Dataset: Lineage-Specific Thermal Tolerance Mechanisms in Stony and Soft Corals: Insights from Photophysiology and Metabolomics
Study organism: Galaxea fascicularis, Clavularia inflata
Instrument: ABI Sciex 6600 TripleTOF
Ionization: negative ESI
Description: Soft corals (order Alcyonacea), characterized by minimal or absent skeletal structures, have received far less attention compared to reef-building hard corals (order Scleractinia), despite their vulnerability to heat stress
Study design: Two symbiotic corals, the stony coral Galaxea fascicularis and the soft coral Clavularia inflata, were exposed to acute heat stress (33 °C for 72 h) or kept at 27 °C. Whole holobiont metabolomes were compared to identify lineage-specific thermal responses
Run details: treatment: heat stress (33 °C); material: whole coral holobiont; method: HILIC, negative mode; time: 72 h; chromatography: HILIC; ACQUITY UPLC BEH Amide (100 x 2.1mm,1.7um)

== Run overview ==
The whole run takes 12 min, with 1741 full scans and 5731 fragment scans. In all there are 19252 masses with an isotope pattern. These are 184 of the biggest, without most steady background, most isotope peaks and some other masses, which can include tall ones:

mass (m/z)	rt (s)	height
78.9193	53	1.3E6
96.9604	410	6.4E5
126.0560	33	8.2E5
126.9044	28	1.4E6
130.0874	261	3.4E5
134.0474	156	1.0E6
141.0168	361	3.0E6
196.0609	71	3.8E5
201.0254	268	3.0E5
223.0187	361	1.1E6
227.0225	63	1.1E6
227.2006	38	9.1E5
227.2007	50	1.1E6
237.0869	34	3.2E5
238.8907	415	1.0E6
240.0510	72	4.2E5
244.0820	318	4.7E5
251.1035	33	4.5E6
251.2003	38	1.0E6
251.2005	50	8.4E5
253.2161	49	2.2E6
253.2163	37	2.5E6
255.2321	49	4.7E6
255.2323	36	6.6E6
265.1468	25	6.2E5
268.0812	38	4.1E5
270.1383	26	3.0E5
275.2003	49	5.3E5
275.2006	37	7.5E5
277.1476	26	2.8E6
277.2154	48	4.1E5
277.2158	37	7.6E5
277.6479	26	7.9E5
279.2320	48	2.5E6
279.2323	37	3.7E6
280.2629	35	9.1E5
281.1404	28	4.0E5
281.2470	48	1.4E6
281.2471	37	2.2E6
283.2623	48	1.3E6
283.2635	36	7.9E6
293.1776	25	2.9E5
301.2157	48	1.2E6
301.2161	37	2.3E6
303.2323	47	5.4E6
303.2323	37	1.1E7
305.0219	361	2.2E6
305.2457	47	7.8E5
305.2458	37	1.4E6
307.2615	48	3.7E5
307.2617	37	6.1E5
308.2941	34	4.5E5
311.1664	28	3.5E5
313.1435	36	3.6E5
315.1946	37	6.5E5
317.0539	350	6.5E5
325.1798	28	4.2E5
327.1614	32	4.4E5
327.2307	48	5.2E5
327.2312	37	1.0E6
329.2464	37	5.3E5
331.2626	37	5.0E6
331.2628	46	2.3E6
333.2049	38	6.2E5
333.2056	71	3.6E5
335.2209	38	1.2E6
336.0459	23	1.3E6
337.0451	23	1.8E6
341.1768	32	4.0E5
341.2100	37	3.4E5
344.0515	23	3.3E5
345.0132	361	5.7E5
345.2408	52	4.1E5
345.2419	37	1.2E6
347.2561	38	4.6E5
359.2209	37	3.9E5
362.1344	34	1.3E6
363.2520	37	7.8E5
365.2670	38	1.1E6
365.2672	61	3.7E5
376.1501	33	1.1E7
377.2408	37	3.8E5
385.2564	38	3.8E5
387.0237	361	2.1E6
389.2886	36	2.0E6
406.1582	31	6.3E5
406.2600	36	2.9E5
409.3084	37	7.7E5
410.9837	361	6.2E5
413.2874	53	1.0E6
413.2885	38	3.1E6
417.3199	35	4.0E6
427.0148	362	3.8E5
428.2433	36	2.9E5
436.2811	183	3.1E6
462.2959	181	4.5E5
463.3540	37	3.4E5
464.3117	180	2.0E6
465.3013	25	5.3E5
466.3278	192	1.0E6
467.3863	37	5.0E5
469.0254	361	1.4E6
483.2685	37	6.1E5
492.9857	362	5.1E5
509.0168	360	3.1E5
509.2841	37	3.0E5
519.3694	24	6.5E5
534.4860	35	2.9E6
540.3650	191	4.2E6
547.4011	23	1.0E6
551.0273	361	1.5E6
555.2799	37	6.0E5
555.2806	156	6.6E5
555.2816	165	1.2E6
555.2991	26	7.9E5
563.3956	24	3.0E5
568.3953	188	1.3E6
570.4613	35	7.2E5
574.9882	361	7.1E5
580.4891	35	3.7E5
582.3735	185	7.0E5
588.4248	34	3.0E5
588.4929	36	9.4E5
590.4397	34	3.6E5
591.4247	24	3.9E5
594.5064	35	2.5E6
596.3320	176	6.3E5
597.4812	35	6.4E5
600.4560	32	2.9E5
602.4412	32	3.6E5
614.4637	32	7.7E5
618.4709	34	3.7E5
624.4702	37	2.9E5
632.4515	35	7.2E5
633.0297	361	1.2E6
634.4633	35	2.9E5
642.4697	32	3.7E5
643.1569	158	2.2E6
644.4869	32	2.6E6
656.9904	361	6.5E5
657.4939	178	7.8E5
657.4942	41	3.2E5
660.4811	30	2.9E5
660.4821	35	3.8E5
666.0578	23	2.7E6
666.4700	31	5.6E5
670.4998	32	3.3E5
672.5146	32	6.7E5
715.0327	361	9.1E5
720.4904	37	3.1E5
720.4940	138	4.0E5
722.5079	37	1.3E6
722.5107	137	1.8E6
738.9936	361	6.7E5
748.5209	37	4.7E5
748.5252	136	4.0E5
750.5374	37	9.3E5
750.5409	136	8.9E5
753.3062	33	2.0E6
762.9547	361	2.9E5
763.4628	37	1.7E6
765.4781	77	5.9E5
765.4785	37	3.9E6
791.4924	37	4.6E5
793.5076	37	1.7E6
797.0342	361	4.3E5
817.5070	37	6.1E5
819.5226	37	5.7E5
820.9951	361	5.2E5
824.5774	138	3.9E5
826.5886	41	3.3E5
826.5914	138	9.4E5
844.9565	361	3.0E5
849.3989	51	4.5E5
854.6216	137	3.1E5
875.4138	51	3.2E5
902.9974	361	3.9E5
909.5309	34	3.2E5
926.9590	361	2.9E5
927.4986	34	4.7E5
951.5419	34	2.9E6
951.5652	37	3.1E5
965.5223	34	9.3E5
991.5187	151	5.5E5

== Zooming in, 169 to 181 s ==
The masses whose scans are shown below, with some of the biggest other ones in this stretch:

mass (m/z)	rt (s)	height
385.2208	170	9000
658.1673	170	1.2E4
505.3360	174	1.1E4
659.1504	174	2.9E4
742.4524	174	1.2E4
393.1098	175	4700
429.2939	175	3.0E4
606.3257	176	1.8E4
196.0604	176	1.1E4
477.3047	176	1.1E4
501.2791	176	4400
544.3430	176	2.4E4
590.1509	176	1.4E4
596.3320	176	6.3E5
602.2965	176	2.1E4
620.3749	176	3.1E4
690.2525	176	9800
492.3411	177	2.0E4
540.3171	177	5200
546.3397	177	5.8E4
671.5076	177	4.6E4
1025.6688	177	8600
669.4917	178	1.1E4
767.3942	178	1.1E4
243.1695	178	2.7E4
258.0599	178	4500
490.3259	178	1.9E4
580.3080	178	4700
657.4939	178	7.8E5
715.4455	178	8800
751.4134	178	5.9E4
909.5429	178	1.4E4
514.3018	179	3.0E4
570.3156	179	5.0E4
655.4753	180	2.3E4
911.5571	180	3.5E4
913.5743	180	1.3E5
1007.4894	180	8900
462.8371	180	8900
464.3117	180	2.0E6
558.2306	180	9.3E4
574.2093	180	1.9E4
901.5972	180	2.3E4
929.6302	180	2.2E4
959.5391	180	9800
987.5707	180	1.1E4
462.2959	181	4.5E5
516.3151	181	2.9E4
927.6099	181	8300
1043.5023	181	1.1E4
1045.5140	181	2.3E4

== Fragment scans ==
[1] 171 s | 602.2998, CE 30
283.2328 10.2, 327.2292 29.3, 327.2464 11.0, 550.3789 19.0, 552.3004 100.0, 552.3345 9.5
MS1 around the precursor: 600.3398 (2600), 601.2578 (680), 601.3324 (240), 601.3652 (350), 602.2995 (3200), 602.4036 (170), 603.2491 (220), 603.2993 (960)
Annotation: Best ion formula, uncertain: C30H50ClNO7P-. A better scan would help confirm this.

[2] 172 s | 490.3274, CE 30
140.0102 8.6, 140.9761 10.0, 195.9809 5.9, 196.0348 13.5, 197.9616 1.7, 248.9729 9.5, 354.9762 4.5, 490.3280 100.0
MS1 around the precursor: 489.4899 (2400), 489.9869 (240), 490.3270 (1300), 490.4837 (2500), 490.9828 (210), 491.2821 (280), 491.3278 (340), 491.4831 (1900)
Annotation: The ion is C25H49NO6P-. A better scan would help confirm this. The spectrum may be mixed.

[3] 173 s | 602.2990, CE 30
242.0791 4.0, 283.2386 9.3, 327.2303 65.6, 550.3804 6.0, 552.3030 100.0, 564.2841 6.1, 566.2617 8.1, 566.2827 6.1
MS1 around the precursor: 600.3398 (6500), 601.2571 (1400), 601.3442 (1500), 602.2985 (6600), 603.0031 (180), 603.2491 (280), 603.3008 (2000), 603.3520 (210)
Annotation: Best ion formula, uncertain: C30H50ClNO7P-.

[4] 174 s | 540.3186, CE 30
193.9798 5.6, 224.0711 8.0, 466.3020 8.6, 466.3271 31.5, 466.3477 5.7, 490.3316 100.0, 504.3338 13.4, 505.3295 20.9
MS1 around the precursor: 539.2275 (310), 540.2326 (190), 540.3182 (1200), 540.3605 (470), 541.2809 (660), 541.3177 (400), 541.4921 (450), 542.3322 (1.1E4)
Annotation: Best ion formula, uncertain: C26H52ClNO6P-. This ion alone may not settle the call.

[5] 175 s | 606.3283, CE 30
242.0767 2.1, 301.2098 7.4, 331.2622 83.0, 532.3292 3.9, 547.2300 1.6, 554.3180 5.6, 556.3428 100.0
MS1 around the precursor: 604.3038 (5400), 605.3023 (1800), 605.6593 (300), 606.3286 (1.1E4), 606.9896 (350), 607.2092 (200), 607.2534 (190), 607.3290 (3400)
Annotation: Formula candidates: C30H54ClNO7P-, score 0.16; C29H52NO10S-, score 0.10.

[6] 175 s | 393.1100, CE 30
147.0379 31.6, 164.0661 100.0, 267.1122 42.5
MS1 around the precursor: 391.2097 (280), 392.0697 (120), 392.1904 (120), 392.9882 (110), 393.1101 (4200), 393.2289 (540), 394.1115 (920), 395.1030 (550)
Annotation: Best ion formula, uncertain: C21H17N2O6-. A better scan would help confirm this. Much of the strong signal is not assigned to this ion.

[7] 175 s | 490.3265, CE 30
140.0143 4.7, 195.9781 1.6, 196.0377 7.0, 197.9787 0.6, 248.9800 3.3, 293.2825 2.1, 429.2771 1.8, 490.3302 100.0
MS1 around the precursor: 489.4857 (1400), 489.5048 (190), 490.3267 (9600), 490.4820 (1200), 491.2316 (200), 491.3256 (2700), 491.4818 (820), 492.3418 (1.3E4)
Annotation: The ion is C25H49NO6P-. (p = 0.97). Class: Glycerophospholipids. A better scan would help confirm this.
Peaks:
196.0377 C5H11NO5P-
293.2825 C20H37O- (C5H12NO5P lost)
429.2771 C23H42O5P- (C2H7NO lost)
490.3302 C25H49NO6P- precursor

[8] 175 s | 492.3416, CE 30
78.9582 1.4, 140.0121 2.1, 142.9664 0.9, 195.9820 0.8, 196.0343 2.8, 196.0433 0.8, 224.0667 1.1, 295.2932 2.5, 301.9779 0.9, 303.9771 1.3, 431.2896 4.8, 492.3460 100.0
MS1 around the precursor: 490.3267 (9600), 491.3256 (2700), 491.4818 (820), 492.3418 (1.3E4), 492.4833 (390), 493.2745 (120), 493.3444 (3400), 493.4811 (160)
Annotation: Likely formula C25H52NO6P ([M-H]-, ion C25H51NO6P-).

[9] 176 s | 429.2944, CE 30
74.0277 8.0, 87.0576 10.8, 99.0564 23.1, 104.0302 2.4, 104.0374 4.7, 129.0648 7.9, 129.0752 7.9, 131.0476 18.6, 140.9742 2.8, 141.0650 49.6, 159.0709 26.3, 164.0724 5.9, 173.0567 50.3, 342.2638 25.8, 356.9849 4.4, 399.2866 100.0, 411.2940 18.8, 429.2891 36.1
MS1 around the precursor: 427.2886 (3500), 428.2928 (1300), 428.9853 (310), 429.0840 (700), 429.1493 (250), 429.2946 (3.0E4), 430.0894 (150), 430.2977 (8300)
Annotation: Likely formula C22H42N2O6 ([M-H]-, ion C22H41N2O6-). (p = 0.95). Class: Carboxylic acids and derivatives.
Peaks:
87.0576 C3H7N2O-
99.0564 C4H7N2O-
164.0724 C9H10NO2-
173.0567 C6H9N2O4-
342.2638 C19H36NO4- (C3H5NO2 lost)
399.2866 C21H39N2O5- (CH2O lost)
Possible structures for C22H42N2O6 [M-H]- (probability):
N-3-hydroxy-13-methyl-hexadecanoyl glycyl-serine, CC(C)CCCCCCCCCCCC(O)CC(=O)NCC(=O)NC(CO)C(=O)O, p=0.24
CCCCCCCCCCCCCCC(O)CC(=O)NCC(=O)NC(CO)C(=O)O (in silico), p=0.08
none of these, p=0.68

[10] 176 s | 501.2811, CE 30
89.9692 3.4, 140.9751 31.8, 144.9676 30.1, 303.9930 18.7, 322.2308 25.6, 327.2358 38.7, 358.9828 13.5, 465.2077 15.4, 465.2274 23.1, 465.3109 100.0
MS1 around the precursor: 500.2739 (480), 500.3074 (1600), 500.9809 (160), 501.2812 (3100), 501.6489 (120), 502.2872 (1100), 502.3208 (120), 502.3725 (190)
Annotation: Best ion formula, uncertain: C29H41O7-. A better scan would help confirm this. Much of the strong signal is not assigned to this ion.

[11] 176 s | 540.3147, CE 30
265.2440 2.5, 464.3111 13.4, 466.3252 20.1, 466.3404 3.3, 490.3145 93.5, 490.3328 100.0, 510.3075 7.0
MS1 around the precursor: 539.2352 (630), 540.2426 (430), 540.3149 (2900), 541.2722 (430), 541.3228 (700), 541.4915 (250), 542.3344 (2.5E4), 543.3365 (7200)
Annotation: Formula candidates: C32H46NO4S-, score 0.08.

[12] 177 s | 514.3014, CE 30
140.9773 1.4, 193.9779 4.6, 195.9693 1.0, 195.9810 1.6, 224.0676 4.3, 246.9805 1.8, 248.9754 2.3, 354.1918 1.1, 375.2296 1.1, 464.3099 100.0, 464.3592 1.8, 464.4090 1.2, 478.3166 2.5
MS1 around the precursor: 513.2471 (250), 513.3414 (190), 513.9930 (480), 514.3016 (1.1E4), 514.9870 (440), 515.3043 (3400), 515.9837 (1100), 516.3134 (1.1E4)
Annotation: Best ion formula, uncertain: C24H50ClNO6P-. (p = 0.71).
Peaks:
193.9779 C5H6ClNO3P-

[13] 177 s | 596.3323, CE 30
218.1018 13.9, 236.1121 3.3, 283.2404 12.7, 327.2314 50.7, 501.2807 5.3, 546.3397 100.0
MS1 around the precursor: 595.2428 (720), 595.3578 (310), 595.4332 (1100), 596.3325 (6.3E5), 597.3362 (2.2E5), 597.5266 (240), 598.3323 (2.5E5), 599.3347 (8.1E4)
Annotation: Tentatively LDGCC 22:6, CCC=CCC=CCC=CCC=CCC=CCC=CCCC(=O)OCC(O)COC(OCC[N+](C)(C)C)C(=O)[O-] or a related isomer (C32H51NO7, [M+Cl]-). (p = 0.52).
Peaks:
218.1018 C9H16NO5-
283.2404 C21H31-
327.2314 C22H31O2-
501.2807 C30H42ClO4-

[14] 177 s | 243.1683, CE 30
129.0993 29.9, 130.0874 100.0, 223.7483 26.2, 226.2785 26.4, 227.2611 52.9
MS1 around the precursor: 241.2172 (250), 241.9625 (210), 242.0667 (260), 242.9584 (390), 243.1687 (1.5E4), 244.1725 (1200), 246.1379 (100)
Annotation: The ion is C12H23N2O3-. A better scan would help confirm this. Much of the strong signal is not assigned to this ion.

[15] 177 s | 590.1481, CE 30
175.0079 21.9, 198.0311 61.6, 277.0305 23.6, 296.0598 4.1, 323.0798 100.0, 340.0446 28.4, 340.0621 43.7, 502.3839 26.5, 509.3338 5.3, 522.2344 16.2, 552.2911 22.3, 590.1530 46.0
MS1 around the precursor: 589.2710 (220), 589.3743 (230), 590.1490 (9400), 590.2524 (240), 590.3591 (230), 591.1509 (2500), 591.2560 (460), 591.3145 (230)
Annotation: Formula candidates: C27H28NO14-, score 0.57. The first would be C27H29NO14 as [M-H]-. Under C27H28NO14-: fragment formulas: 340.0446 C17H10NO7-, 296.0598 C9H14NO10-.

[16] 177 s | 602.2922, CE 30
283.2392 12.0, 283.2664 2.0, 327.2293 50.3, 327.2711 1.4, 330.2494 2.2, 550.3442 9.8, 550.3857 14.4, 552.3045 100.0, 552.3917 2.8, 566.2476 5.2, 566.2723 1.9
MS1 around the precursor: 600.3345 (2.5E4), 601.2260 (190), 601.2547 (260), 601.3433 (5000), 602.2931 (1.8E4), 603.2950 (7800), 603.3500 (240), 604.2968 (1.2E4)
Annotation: Tentatively the lipid LPC 22:6 (C30H50NO7P, [M+Cl]-). (p = 0.55)

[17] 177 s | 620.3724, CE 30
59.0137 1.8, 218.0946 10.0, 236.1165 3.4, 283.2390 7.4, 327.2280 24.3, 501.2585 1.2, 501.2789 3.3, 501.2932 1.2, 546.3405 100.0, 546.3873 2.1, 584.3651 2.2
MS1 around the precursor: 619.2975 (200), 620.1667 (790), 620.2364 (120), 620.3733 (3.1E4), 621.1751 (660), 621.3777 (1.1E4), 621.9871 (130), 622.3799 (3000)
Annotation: Comes out with scan 13, and together they fit one molecule, C32H51NO7, as [M+Cl]- there and [M+CH3COO]- here. Going by this scan only: Formula candidates: C29H54N3O11-, score 0.10.

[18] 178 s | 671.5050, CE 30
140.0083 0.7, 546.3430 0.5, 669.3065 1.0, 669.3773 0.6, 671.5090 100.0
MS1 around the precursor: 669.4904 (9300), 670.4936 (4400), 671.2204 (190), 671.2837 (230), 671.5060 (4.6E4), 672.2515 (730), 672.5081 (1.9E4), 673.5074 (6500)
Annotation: Best ion formula, uncertain: C37H72N2O6P-. A better scan would help confirm this.

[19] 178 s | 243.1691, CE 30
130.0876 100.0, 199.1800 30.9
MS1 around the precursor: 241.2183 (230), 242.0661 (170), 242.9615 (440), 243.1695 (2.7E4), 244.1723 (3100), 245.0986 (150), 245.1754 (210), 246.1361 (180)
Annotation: Likely formula C12H24N2O3 ([M-H]-, ion C12H23N2O3-). (p = 0.99). Class: Carboxylic acids and derivatives.
Peaks:
130.0876 C6H12NO2- (C6H11NO lost)
199.1800 C11H23N2O- (CO2 lost)

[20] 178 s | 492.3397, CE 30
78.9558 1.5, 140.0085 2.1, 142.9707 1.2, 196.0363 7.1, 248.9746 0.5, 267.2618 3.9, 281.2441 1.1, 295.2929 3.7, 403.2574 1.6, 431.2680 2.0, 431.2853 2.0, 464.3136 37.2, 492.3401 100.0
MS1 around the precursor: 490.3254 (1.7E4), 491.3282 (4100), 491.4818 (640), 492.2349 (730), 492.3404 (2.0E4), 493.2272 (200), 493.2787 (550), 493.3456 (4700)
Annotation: Tentatively the lipid LPE O-20:1 (C25H52NO6P, [M-H]-). A better scan would help confirm this. (p = 0.50).
Peaks:
196.0363 C5H11NO5P-
403.2574 C21H40O5P- (C4H11NO lost)
464.3136 C23H47NO6P- (C2H4 lost)
492.3401 C25H51NO6P- precursor

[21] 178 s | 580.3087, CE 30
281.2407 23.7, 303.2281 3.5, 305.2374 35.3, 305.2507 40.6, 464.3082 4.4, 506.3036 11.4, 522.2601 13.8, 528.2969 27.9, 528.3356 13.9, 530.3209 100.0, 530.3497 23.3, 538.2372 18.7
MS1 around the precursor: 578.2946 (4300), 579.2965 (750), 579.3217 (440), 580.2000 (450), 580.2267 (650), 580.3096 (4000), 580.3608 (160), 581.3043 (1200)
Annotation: Best ion formula, uncertain: C26H53ClNNaO7P-. This ion alone may not settle the call. (p = 0.84).
Peaks:
305.2507 C20H33O2-
506.3036 C22H50ClNO7P- (C4H3Na lost)

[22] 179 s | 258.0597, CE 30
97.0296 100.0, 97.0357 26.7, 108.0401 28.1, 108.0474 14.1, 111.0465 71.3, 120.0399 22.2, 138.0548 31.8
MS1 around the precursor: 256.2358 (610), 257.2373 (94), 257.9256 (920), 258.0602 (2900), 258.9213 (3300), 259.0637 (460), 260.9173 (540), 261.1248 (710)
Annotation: The ion is C10H12NO7-. A better scan would help confirm this.

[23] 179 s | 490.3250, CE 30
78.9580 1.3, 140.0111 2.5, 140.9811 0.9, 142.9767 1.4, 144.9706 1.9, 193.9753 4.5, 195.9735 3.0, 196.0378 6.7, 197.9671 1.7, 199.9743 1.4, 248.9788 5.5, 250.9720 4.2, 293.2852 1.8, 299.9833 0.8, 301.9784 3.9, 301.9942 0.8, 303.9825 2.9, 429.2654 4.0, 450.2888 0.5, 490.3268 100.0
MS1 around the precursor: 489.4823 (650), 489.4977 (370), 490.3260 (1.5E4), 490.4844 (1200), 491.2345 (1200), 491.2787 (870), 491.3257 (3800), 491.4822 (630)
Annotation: The ion is C25H49NO6P-. A better scan would help confirm this.

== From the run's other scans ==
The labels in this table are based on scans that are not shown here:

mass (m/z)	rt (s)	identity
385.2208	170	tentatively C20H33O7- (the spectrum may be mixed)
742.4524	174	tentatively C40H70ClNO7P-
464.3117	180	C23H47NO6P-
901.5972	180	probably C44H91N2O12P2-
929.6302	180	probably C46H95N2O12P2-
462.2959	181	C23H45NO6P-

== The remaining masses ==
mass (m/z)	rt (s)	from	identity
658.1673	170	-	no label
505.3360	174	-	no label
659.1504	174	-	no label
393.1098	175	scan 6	tentatively C21H17N2O6- (the spectrum may be mixed)
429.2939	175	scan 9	probably C22H42N2O6 [M-H]-
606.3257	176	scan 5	no label
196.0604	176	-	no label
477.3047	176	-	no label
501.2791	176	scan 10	tentatively C29H41O7- (the spectrum may be mixed)
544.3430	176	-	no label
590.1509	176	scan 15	no label
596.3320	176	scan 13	tentatively LDGCC 22:6 or an isomer, C32H51NO7 [M+Cl]-
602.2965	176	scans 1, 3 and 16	tentatively LPC 22:6, C30H50NO7P [M+Cl]-
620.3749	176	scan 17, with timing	probably [M+CH3COO]- of the molecule that gives 596.3320 (tentatively LDGCC 22:6 or an isomer)
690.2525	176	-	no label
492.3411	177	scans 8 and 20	tentatively LPE O-20:1, C25H52NO6P [M-H]-
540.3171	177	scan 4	tentatively C26H52ClNO6P-
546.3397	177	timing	probably an in-source fragment of the molecule that gives 596.3320 (tentatively LDGCC 22:6 or an isomer)
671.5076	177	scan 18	tentatively C37H72N2O6P-
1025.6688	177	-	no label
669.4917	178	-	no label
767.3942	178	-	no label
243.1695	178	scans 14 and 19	probably C12H24N2O3 [M-H]-
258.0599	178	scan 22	probably C10H12NO7-
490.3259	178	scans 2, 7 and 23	probably C25H49NO6P- (the spectrum may be mixed)
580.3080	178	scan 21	tentatively C26H53ClNNaO7P-
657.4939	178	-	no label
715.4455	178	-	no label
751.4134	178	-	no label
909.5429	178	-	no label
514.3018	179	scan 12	tentatively C24H50ClNO6P-
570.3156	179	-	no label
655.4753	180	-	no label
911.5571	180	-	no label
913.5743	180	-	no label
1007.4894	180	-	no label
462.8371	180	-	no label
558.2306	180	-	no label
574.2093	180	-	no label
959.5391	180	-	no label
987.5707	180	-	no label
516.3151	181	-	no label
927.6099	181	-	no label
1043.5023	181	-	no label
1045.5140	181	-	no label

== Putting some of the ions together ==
- At 176 s, 3 masses probably come from one molecule, tentatively LDGCC 22:6 or an isomer (C32H51NO7): 596.3320 [M+Cl]-, 620.3749 [M+CH3COO]- and 546.3397 fragment.